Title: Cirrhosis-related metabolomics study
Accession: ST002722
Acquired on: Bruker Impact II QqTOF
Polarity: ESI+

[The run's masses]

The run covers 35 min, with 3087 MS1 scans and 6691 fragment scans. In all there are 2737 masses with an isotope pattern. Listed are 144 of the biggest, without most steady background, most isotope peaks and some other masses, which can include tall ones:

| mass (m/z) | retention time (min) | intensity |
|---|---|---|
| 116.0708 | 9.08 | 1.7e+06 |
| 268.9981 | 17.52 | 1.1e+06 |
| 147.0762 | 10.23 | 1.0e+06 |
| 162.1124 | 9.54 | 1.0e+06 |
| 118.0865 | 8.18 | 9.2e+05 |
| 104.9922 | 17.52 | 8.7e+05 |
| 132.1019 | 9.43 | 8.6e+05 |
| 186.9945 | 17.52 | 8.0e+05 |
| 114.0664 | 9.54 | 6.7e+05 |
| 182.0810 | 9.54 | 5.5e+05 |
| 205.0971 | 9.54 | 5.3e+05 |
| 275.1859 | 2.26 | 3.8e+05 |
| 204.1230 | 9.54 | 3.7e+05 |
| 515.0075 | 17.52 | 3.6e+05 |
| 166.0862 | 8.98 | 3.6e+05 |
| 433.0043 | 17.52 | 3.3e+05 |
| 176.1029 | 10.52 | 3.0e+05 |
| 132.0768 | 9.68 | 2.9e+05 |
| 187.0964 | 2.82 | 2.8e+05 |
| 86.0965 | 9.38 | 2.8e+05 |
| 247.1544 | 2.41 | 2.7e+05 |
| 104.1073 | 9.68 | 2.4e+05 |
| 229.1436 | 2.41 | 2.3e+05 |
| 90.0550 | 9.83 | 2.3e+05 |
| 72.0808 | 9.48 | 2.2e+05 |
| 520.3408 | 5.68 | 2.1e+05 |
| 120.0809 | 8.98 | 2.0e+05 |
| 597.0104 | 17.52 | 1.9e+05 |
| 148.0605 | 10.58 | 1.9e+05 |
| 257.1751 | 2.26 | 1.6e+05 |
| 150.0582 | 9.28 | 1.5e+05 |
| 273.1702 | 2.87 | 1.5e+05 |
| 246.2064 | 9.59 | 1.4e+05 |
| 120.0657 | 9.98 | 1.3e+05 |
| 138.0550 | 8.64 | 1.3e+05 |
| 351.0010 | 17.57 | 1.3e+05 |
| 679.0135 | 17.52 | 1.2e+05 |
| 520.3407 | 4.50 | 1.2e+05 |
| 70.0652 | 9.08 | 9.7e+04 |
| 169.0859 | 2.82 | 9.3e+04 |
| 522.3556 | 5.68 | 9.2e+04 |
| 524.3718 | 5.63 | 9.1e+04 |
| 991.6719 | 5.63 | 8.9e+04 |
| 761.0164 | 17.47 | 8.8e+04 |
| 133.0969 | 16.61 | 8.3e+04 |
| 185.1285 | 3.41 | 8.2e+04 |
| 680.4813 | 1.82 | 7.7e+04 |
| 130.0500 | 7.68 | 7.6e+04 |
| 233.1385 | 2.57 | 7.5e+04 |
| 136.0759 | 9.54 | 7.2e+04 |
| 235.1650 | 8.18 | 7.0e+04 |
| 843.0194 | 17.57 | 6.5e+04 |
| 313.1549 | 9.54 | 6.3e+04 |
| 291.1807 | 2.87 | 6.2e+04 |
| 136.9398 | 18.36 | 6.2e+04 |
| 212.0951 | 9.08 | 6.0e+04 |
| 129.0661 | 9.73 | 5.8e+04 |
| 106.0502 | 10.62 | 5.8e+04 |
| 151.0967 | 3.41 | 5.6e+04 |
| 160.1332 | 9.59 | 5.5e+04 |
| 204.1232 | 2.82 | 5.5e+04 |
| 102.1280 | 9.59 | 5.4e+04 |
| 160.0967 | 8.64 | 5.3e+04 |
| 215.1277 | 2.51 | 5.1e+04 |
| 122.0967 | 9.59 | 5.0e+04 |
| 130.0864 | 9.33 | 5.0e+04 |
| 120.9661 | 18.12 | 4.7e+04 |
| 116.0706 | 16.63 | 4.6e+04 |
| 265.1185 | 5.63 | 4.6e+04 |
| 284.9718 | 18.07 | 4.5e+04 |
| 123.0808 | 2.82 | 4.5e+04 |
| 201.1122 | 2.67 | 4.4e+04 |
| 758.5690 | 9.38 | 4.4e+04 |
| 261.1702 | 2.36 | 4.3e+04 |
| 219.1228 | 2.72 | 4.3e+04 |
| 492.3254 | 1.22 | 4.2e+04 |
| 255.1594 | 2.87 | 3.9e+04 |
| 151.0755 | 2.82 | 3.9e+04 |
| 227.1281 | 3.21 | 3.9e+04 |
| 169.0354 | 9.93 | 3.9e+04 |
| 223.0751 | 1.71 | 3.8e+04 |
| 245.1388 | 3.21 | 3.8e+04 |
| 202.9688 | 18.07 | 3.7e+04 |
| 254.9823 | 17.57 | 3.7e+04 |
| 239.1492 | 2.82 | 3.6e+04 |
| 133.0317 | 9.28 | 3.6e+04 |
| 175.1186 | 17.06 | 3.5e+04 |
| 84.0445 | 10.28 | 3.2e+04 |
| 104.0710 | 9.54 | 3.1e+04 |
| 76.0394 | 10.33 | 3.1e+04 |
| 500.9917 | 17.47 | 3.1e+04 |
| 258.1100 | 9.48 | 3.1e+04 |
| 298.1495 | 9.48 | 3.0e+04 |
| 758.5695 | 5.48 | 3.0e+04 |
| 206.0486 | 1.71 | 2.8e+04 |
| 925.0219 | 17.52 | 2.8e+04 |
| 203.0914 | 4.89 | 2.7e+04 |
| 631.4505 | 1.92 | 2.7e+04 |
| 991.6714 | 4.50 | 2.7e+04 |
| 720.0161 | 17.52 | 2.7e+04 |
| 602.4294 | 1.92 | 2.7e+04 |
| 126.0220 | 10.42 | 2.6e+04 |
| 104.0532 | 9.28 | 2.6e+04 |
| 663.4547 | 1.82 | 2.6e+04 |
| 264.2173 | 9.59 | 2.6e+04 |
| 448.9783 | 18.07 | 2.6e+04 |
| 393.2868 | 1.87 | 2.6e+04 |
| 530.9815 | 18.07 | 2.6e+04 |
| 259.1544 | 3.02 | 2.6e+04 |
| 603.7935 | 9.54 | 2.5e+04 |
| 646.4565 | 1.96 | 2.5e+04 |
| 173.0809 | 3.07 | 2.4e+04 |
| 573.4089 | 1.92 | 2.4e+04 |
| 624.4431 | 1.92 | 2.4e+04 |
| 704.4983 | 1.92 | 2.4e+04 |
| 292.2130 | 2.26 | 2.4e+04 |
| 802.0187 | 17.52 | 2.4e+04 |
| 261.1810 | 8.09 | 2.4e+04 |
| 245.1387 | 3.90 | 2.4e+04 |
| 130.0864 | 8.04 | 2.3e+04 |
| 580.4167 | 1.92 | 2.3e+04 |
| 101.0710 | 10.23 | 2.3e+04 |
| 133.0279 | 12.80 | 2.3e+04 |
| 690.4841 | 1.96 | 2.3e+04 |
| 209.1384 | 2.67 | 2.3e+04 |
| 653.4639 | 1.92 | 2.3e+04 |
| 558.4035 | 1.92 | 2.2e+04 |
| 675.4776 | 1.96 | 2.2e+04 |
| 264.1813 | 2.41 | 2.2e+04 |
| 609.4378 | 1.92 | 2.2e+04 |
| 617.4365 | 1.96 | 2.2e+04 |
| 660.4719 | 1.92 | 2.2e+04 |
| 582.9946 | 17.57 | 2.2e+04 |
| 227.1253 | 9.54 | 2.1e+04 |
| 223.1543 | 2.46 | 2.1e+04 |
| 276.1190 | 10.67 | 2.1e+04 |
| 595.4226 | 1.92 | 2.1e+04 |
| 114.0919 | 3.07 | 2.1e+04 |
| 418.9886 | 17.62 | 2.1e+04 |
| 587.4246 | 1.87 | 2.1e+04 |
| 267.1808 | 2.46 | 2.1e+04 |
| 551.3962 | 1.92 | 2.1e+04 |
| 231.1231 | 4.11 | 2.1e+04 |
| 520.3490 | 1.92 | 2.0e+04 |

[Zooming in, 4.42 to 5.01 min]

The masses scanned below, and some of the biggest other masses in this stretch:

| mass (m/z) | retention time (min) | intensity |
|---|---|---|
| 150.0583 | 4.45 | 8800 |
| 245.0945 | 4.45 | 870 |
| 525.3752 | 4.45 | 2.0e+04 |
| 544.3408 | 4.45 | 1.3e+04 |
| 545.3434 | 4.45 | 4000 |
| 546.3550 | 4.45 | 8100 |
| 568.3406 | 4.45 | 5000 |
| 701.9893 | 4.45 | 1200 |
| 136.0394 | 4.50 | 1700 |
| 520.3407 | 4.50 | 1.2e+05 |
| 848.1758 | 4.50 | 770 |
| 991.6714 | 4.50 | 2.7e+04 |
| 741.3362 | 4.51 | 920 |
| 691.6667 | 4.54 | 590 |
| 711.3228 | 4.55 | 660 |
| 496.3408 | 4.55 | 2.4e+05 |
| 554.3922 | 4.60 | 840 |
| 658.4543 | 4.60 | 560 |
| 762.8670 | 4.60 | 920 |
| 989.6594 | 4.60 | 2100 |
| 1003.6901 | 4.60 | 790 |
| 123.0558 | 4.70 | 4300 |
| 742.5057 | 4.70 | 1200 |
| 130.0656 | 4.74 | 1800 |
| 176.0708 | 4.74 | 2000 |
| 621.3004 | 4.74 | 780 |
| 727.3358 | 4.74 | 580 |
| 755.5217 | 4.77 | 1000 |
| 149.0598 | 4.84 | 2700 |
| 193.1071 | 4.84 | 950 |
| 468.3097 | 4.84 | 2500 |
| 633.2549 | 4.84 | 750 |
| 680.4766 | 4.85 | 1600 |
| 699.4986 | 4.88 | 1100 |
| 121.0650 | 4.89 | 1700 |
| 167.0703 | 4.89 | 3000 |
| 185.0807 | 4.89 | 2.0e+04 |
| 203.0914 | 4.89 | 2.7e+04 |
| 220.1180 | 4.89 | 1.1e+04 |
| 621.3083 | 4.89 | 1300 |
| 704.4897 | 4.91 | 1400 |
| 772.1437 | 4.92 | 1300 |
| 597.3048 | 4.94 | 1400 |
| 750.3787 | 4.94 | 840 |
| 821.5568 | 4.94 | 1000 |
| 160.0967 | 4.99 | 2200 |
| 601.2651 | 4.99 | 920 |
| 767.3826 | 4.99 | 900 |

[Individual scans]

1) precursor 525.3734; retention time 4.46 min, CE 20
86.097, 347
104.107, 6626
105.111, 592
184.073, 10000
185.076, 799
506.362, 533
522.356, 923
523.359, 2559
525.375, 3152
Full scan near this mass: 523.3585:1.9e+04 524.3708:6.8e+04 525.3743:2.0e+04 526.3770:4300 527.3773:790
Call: Composition C26H55NO7P+; not identified further. Class: Glycerophospholipids. The selected precursor is its M+1 isotope peak.

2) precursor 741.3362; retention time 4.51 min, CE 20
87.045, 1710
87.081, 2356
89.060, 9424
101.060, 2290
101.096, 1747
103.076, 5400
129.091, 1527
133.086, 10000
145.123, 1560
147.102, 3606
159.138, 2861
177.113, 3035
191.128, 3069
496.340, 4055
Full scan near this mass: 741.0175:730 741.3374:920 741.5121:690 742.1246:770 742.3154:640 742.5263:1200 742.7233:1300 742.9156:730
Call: Small ions: 145.123 C8H17O2+, 89.060 C4H9O2+, 87.081 C5H11O+, 87.045 C4H7O2+. Possible markers: 89.060 (polyethylene glycol unit). Candidate ion formulas, none certain: C36H53O16+, score 0.21. The spectrum may be mixed.

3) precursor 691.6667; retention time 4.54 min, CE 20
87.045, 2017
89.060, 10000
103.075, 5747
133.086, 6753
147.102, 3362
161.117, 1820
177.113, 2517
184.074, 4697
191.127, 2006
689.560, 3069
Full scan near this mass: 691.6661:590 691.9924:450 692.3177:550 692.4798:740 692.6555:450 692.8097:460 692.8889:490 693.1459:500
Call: Small ions: 89.060 C4H9O2+, 87.045 C4H7O2+. Possible markers: 89.060 (polyethylene glycol unit). The spectrum may be mixed.

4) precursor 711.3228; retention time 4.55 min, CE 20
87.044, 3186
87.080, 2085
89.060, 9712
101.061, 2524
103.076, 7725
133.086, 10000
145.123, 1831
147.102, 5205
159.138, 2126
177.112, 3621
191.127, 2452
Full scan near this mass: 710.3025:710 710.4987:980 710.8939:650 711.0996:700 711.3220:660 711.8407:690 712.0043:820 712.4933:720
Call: Small ions: 101.061 C5H9O2+, 89.060 C4H9O2+, 87.044 C4H7O2+. Possible markers: 89.060 (polyethylene glycol unit). Candidate ion formulas, none certain: C35H51O15+, score 0.44. The spectrum may be mixed.

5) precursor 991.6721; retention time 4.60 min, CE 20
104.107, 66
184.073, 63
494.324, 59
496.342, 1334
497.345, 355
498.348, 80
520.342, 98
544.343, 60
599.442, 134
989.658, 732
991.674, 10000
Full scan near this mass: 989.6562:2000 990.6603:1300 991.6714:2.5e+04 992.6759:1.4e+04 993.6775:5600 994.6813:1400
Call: Assigned ions: 184.073 C5H15NO4P+, 104.107 C5H14NO+. Best ion formula, uncertain: C48H101N2O14P2+.

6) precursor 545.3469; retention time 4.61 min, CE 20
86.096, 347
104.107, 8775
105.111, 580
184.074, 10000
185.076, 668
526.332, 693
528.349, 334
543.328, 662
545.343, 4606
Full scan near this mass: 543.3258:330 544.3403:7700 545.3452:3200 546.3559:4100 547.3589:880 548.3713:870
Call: Best ion formula, uncertain: C28H51NO7P+. The selected precursor is its M+1 isotope peak.

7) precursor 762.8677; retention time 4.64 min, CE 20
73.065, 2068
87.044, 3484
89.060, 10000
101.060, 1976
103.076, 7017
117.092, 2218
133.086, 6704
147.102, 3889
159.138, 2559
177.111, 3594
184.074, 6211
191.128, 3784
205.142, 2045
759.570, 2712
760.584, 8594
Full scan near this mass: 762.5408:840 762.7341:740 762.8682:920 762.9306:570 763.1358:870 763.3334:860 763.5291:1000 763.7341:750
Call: Small ions: 103.076 C5H11O2+, 89.060 C4H9O2+, 87.044 C4H7O2+. Possible markers: 89.060 (polyethylene glycol unit). The spectrum may be mixed.

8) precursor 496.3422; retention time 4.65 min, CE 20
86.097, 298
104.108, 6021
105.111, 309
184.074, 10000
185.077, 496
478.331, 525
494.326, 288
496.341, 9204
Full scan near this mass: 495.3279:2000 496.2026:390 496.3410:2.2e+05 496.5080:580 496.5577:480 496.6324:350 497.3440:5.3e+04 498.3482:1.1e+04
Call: Fragment formulas: 184.074 C5H15NO4P+, 104.108 C5H14NO+. Fragments are those of a lysophosphatidylcholine. Mass fits LPC 16:0, C24H50NO7P, as [M+H]+.

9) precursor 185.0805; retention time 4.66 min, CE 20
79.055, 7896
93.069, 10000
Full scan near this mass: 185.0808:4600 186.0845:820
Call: Likely formula C9H12O4 ([M+H]+, ion C9H13O4+). This scan alone may not settle the call.

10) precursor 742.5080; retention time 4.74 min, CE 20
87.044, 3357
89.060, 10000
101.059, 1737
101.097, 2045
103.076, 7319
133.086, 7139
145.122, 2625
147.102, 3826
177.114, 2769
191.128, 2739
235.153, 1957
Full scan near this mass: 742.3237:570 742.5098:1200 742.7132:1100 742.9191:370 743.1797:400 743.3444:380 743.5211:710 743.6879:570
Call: Small ions: 89.060 C4H9O2+, 87.044 C4H7O2+. Possible markers: 89.060 (polyethylene glycol unit). Candidate ion formulas, none certain: C40H72NO11+, score 0.25. The spectrum may be mixed.

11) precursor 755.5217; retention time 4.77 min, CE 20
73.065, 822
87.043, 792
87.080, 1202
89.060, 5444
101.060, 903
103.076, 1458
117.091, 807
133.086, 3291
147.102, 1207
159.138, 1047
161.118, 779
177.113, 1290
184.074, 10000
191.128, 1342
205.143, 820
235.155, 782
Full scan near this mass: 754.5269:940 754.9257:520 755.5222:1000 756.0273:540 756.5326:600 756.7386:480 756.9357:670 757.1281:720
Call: Small ions: 89.060 C4H9O2+, 87.043 C4H7O2+. Possible markers: 89.060 (polyethylene glycol unit). Candidate ion formulas, none certain: C42H76O9P+, score 0.31. The spectrum may be mixed.

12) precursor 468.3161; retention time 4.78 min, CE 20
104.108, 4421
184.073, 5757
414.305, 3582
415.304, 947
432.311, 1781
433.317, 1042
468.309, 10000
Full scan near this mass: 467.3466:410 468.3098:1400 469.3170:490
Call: Small ions: 104.108 C5H14NO+. Possible markers: 104.108 (choline). Candidate ion formulas, none certain: C26H46NO4S+, score 0.32.

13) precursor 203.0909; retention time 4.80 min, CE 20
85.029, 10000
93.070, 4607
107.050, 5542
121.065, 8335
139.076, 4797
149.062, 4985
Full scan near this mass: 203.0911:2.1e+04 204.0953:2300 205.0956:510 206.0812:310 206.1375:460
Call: Losses from the precursor: CH2O2 + H2O to 139.076. Fragments: 139.076 C8H11O2+, 121.065 C8H9O+, 107.050 C7H7O+, 85.029 C4H5O2+. Best ion formula, uncertain: C9H15O5+.

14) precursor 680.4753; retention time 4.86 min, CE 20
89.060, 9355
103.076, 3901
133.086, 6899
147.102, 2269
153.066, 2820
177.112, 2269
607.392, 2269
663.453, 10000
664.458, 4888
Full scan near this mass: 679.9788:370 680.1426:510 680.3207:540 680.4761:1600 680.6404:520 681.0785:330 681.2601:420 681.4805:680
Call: Losses from the precursor: NH3 to 663.453. Small ions: 103.076 C5H11O2+, 89.060 C4H9O2+. Possible markers: 89.060 (polyethylene glycol unit). The spectrum may be mixed.

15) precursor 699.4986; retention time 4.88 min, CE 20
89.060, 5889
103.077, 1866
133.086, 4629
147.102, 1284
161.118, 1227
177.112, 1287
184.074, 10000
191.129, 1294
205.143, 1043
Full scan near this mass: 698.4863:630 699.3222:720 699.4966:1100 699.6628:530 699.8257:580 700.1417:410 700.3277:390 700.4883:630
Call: Small ions: 103.077 C5H11O2+, 89.060 C4H9O2+. Possible markers: 89.060 (polyethylene glycol unit). Candidate ion formulas, none certain: C39H72O8P+, score 0.30. The spectrum may be mixed.

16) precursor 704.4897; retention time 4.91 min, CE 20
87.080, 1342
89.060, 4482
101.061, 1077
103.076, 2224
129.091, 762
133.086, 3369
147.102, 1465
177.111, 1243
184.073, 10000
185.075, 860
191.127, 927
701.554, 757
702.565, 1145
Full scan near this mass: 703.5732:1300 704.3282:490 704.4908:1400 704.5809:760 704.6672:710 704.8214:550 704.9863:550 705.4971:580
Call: Small ions: 101.061 C5H9O2+, 89.060 C4H9O2+. Possible markers: 89.060 (polyethylene glycol unit). The spectrum may be mixed.

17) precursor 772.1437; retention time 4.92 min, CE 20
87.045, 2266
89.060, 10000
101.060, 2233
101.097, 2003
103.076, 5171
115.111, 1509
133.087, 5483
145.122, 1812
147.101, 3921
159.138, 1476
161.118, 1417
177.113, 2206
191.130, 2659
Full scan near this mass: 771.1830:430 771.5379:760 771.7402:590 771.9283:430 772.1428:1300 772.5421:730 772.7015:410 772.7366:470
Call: Small ions: 89.060 C4H9O2+, 87.045 C4H7O2+. Possible markers: 89.060 (polyethylene glycol unit). The spectrum may be mixed.

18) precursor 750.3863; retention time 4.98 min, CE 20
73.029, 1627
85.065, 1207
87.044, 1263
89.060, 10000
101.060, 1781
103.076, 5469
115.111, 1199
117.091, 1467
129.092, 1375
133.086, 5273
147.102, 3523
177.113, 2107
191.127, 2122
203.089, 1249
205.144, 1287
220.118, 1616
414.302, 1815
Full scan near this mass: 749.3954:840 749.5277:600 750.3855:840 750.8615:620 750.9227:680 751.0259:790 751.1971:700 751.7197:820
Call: Small ions: 89.060 C4H9O2+, 87.044 C4H7O2+, 73.029 C3H5O2+. Possible markers: 89.060 (polyethylene glycol unit). Candidate ion formulas, none certain: C42H56NO11+, score 0.15. The spectrum may be mixed.

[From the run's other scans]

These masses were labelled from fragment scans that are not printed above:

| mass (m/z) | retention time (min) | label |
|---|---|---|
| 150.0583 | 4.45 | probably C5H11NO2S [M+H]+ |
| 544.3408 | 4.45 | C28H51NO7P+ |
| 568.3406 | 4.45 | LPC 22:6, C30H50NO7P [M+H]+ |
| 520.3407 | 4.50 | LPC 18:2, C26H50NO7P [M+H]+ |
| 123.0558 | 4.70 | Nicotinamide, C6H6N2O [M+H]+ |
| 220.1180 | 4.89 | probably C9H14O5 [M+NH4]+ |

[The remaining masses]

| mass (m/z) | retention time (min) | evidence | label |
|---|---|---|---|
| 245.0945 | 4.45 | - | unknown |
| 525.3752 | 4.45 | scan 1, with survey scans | probably an isotope peak of 524.3715 |
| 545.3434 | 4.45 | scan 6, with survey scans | probably an isotope peak of 544.3408 |
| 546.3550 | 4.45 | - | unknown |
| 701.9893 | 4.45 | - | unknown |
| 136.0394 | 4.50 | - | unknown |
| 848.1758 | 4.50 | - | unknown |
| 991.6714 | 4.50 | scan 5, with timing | probably [2M+H]+ of the molecule that gives 496.3408 (LPC 16:0) |
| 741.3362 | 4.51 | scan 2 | unknown |
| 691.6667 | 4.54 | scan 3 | unknown |
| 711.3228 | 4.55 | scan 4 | unknown |
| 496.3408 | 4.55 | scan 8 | LPC 16:0, C24H50NO7P [M+H]+ |
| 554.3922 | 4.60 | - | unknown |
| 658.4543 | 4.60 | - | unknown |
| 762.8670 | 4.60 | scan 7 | unknown |
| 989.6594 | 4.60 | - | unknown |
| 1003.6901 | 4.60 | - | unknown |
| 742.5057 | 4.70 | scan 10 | unknown |
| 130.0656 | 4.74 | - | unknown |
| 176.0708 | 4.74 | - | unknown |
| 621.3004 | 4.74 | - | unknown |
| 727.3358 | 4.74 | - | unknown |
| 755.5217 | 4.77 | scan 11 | unknown |
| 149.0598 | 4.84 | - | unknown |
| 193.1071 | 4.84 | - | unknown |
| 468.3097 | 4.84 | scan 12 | unknown |
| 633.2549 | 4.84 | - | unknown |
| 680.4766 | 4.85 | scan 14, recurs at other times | unknown (perhaps background, or a peak's tail) |
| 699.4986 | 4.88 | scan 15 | unknown |
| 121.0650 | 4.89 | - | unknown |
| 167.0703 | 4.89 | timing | probably [M+H-2H2O]+ of the molecule that gives 220.1180 (C9H14O5) |
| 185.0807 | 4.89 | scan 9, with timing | probably [M+H-H2O]+ of the molecule that gives 220.1180 (C9H14O5) |
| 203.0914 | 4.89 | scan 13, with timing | probably [M+H]+ of the molecule that gives 220.1180 (C9H14O5) |
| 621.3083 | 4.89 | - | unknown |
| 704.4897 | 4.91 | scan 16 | unknown |
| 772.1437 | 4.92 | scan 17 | unknown |
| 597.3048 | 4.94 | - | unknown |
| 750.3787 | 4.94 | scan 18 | unknown |
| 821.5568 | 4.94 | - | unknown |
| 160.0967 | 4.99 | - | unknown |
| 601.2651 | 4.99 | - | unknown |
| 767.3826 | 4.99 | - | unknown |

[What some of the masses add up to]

- At 4.55 min, 2 masses probably come from one molecule, LPC 16:0 (C24H50NO7P): 496.3408 [M+H]+ and 991.6714 [2M+H]+.
- At 4.89 min, 4 masses probably come from one molecule, C9H14O5: 220.1180 [M+NH4]+, 203.0914 [M+H]+, 185.0807 [M+H-H2O]+ and 167.0703 [M+H-2H2O]+.